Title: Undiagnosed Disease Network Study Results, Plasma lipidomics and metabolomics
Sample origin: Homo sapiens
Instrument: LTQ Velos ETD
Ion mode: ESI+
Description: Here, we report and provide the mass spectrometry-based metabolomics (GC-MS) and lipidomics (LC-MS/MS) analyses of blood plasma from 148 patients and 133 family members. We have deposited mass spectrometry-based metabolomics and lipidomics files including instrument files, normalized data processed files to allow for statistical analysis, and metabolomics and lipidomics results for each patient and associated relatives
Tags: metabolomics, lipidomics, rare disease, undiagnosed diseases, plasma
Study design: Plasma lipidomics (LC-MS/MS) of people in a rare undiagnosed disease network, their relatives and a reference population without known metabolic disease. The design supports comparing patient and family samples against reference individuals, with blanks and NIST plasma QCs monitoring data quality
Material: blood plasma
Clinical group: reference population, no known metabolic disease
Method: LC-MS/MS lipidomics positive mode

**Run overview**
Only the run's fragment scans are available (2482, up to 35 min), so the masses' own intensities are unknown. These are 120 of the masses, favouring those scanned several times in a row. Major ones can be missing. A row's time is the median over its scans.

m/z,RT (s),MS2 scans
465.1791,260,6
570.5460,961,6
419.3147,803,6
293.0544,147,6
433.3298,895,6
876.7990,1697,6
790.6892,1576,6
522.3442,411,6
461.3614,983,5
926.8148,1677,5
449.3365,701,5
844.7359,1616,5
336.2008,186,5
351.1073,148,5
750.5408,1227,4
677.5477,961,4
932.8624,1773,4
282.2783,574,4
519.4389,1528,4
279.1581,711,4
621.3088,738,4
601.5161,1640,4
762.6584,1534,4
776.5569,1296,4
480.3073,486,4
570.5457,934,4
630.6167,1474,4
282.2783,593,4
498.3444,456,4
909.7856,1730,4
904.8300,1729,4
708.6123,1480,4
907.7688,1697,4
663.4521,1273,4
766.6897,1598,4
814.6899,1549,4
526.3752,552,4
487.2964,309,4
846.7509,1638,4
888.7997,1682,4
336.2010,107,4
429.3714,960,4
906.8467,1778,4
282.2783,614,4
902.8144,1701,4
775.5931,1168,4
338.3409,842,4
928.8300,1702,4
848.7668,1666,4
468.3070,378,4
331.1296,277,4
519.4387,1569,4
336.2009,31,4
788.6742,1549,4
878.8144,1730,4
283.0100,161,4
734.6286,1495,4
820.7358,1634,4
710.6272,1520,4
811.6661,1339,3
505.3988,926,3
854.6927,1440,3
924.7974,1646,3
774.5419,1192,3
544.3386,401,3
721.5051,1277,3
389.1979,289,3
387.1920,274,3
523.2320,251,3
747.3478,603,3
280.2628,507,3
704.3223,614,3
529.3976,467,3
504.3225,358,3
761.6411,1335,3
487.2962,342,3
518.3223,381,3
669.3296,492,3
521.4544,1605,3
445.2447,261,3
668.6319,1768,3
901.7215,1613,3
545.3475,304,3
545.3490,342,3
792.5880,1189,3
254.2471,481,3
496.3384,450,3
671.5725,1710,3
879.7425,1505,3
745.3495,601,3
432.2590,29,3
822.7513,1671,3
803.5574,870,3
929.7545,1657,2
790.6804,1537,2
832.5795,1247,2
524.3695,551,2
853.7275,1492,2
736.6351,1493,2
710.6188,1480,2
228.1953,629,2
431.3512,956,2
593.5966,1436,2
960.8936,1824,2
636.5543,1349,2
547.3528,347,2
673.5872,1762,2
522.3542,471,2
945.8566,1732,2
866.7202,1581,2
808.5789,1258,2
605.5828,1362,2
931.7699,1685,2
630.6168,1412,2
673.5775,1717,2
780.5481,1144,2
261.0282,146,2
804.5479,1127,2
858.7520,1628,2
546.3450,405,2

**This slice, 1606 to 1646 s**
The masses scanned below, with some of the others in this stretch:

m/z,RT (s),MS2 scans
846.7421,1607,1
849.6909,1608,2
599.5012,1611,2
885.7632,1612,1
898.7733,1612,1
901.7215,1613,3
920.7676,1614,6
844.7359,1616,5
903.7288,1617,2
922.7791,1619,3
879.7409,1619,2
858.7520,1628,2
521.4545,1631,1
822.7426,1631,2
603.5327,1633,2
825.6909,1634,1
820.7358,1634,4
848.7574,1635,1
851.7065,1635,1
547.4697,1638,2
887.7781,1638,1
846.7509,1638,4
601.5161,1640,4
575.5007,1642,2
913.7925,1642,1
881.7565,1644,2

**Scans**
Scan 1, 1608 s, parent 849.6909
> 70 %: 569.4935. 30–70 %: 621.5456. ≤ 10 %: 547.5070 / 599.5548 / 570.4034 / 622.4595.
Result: Tentative composition C53H94NaO6+.
Assigned peaks:
- 621.5456 C39H73O5+
- 569.4935 C38H65O3+

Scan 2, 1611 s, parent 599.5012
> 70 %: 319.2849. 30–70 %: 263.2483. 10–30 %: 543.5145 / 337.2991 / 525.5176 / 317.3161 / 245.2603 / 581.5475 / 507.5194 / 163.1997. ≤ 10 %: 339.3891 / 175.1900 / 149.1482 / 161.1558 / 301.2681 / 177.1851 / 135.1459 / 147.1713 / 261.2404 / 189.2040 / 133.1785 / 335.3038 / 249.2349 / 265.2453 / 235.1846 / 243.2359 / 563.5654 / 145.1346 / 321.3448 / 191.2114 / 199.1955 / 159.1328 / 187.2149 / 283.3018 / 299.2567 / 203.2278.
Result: Tentative composition C39H67O4+.

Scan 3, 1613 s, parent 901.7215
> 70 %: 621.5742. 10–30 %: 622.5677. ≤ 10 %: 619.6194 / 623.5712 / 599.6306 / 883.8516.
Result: The ion is C57H98NaO6+. A better scan would help confirm this.

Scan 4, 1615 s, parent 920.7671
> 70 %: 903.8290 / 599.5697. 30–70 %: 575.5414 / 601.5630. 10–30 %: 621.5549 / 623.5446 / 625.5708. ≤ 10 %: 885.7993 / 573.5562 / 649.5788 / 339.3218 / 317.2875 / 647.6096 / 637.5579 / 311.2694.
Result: Tentative composition C59H102NO6+.

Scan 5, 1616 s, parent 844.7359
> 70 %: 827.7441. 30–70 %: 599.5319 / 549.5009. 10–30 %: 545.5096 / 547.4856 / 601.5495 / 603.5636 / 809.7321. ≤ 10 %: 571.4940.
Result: Tentative composition C53H98NO6+.

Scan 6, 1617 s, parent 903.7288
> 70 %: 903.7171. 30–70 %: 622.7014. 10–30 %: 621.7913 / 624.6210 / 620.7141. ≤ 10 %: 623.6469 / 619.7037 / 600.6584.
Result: Tentative composition C57H98NaO6+. The selected precursor is its M+2 isotope peak.

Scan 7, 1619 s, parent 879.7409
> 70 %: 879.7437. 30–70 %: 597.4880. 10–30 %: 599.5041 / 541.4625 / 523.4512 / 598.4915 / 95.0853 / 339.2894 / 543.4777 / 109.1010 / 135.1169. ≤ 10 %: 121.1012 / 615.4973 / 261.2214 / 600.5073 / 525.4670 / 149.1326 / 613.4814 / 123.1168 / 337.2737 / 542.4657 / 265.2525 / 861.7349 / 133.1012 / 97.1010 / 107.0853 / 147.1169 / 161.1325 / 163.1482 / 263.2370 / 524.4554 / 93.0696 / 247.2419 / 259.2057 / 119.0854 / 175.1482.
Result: Ion C57H99O6+, likely [M+H]+ of C57H98O6; structure open. Likely class: Glycerolipids.
Assigned peaks:
- 879.7437 C57H99O6+ precursor
- 861.7349 C57H97O5+ (H2O lost)
- 615.4973 C39H67O5+
- 613.4814 C39H65O5+
- 599.5041 C39H67O4+
- 597.4880 C39H65O4+
- 543.4777 C36H63O3+
- 541.4625 C36H61O3+
- 525.4670 C36H61O2+
- 523.4512 C36H59O2+
- 339.2894 C21H39O3+
- 337.2737 C21H37O3+
- 265.2525 C18H33O+
- 263.2370 C18H31O+
- 261.2214 C18H29O+
- 259.2057 C18H27O+
- 247.2419 C18H31+
- 175.1482 C13H19+
- 163.1482 C12H19+
- 161.1325 C12H17+
- 149.1326 C11H17+
- 147.1169 C11H15+
- 135.1169 C10H15+
- 133.1012 C10H13+
- 123.1168 C9H15+
- 121.1012 C9H13+
- 119.0854 C9H11+
- 109.1010 C8H13+
- 107.0853 C8H11+
- 97.1010 C7H13+
- 95.0853 C7H11+
- 93.0696 C7H9+

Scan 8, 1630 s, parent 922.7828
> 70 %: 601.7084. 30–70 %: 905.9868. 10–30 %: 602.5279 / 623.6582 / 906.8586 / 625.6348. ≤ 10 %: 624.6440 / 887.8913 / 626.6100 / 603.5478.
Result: Tentative composition C59H104NO6+.

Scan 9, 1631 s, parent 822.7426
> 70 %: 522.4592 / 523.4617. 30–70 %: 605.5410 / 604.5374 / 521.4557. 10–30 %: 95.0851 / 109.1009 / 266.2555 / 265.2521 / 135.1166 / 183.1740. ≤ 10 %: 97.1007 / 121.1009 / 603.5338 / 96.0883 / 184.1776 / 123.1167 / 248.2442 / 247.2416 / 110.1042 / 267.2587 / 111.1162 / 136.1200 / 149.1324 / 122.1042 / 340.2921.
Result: Tentative composition C51H98NO6+. The selected precursor is its M+2 isotope peak.

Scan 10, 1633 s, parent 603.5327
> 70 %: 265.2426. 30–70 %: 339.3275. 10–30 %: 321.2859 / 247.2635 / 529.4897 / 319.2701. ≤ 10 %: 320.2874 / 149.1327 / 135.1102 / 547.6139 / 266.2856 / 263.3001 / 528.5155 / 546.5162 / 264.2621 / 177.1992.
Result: Tentative composition C39H71O4+.

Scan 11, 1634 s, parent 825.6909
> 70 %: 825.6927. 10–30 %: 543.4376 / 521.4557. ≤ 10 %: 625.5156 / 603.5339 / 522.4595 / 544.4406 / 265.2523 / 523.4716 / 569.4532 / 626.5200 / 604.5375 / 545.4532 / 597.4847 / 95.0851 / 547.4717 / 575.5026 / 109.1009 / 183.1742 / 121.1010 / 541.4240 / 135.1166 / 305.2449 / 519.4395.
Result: Ion C51H94NaO6+, likely [M+Na]+ of C51H94O6; structure open. Likely class: Glycerolipids.
Assigned peaks:
- 825.6927 C51H94NaO6+ precursor
- 625.5156 C39H70NaO4+
- 603.5339 C39H71O4+
- 597.4847 C37H66NaO4+
- 575.5026 C37H67O4+
- 569.4532 C35H62NaO4+
- 547.4717 C35H63O4+
- 543.4376 C33H60NaO4+
- 523.4716 C33H63O4+
- 521.4557 C33H61O4+
- 265.2523 C18H33O+
- 183.1742 C12H23O+
- 109.1009 C8H13+
- 95.0851 C7H11+

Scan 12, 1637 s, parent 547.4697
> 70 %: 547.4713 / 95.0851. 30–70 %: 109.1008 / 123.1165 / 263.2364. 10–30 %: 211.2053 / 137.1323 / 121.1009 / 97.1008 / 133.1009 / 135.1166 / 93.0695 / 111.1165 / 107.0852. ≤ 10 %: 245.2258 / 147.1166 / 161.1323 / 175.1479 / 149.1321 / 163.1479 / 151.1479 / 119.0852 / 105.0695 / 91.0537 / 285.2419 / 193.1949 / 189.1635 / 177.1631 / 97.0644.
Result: The ion is C35H63O4+. Likely class: Glycerolipids.
Assigned peaks:
- 547.4713 C35H63O4+ precursor
- 285.2419 C17H33O3+
- 263.2364 C18H31O+
- 245.2258 C18H29+
- 211.2053 C14H27O+
- 193.1949 C14H25+
- 189.1635 C14H21+
- 175.1479 C13H19+
- 163.1479 C12H19+
- 161.1323 C12H17+
- 151.1479 C11H19+
- 149.1321 C11H17+
- 147.1166 C11H15+
- 137.1323 C10H17+
- 135.1166 C10H15+
- 133.1009 C10H13+
- 123.1165 C9H15+
- 121.1009 C9H13+
- 119.0852 C9H11+
- 111.1165 C8H15+
- 109.1008 C8H13+
- 107.0852 C8H11+
- 105.0695 C8H9+
- 97.1008 C7H13+
- 95.0851 C7H11+
- 93.0695 C7H9+
- 91.0537 C7H7+

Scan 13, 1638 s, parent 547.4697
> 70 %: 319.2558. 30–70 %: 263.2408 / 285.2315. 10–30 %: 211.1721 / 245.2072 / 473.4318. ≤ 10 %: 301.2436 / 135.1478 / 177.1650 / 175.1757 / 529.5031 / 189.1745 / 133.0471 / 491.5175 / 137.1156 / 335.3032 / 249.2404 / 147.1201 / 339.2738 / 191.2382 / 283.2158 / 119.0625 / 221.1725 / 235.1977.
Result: The ion is C35H63O4+. A better scan would help confirm this.

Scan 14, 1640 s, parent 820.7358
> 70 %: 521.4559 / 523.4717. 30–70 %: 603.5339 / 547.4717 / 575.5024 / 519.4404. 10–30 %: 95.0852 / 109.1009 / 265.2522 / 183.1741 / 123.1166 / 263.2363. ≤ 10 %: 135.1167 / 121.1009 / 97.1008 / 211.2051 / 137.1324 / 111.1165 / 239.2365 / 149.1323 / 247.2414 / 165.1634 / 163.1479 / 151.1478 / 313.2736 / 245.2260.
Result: Appears at about the same time as scan 11, and the two masses fit one molecule, C51H94O6, as [M+Na]+ there and [M+NH4]+ here. [M+NH4]+ of TG 48:2, C51H94O6 (rule-based lipid annotation).
Assigned peaks:
- 603.5339 C39H71O4+
- 575.5024 C37H67O4+
- 547.4717 C35H63O4+
- 523.4717 C33H63O4+
- 521.4559 C33H61O4+
- 519.4404 C33H59O4+
- 265.2522 C18H33O+
- 263.2363 C18H31O+
- 247.2414 C18H31+
- 239.2365 C16H31O+
- 211.2051 C14H27O+
- 183.1741 C12H23O+
- 149.1323 C11H17+
- 137.1324 C10H17+
- 135.1167 C10H15+
- 123.1166 C9H15+
- 121.1009 C9H13+
- 111.1165 C8H15+
- 109.1009 C8H13+
- 97.1008 C7H13+
- 95.0852 C7H11+

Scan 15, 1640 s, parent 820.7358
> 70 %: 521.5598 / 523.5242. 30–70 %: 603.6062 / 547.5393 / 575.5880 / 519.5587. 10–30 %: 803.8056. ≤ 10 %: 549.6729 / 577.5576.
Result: Appears at about the same time as scan 11, and the two masses fit one molecule, C51H94O6, as [M+Na]+ there and [M+NH4]+ here. The ion is then C51H98NO6+.

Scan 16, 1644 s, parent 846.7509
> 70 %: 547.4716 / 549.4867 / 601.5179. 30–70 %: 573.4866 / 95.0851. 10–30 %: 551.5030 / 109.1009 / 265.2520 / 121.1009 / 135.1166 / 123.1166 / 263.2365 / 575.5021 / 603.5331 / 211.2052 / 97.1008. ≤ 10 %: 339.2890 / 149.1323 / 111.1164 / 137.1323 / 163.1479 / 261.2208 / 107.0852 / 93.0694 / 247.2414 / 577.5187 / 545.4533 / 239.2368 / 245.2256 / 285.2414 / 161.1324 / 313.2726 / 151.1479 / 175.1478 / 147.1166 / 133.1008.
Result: Level 3: TG 50:3 | C53H96O6 | [M+NH4]+.
Assigned peaks:
- 603.5331 C39H71O4+
- 601.5179 C39H69O4+
- 577.5187 C37H69O4+
- 575.5021 C37H67O4+
- 573.4866 C37H65O4+
- 551.5030 C35H67O4+
- 549.4867 C35H65O4+
- 547.4716 C35H63O4+
- 545.4533 C35H61O4+
- 339.2890 C21H39O3+
- 313.2726 C19H37O3+
- 285.2414 C17H33O3+
- 265.2520 C18H33O+
- 263.2365 C18H31O+
- 261.2208 C18H29O+
- 247.2414 C18H31+
- 245.2256 C18H29+
- 239.2368 C16H31O+
- 211.2052 C14H27O+
- 163.1479 C12H19+
- 161.1324 C12H17+
- 149.1323 C11H17+
- 137.1323 C10H17+
- 135.1166 C10H15+
- 123.1166 C9H15+
- 121.1009 C9H13+
- 111.1164 C8H15+
- 109.1009 C8H13+
- 107.0852 C8H11+
- 97.1008 C7H13+
- 95.0851 C7H11+
- 93.0694 C7H9+

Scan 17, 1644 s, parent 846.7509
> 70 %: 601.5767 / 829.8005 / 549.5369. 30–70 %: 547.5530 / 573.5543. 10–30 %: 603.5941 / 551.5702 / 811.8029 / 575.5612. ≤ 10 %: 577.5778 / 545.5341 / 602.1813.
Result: Tentative composition C53H100NO6+.

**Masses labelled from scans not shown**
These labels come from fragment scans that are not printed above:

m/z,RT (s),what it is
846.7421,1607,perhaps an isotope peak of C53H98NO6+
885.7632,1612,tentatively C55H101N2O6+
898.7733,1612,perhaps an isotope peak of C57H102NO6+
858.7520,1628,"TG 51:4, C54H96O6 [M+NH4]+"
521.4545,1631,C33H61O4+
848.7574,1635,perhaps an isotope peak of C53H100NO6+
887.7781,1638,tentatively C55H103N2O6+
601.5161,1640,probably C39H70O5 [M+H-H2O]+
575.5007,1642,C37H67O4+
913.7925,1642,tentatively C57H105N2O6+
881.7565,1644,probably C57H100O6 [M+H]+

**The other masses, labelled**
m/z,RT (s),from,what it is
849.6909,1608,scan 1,tentatively C53H94NaO6+
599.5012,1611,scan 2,tentatively C39H67O4+
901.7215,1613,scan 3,probably C57H98NaO6+
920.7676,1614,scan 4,tentatively C59H102NO6+
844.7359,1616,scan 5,tentatively C53H98NO6+
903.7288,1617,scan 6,perhaps an isotope peak of C57H98NaO6+
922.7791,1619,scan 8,tentatively C59H104NO6+
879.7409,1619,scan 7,probably C57H98O6 [M+H]+
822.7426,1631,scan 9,perhaps an isotope peak of C51H98NO6+
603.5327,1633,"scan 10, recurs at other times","tentatively C39H71O4+ (perhaps background, or a peak's tail)"
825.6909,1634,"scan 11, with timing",probably [M+Na]+ of the molecule that gives 820.7358 (TG 48:2)
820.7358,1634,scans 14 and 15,"TG 48:2, C51H94O6 [M+NH4]+"
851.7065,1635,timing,probably [M+Na]+ of the molecule that gives 846.7509 (TG 50:3)
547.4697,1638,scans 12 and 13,C35H63O4+
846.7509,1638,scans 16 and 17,"TG 50:3, C53H96O6 [M+NH4]+"

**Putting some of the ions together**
- At 1634 s, 2 masses probably come from one molecule, TG 48:2 (C51H94O6): 820.7358 [M+NH4]+ and 825.6909 [M+Na]+.
- At 1638 s, 2 masses probably come from one molecule, TG 50:3 (C53H96O6): 846.7509 [M+NH4]+ and 851.7065 [M+Na]+.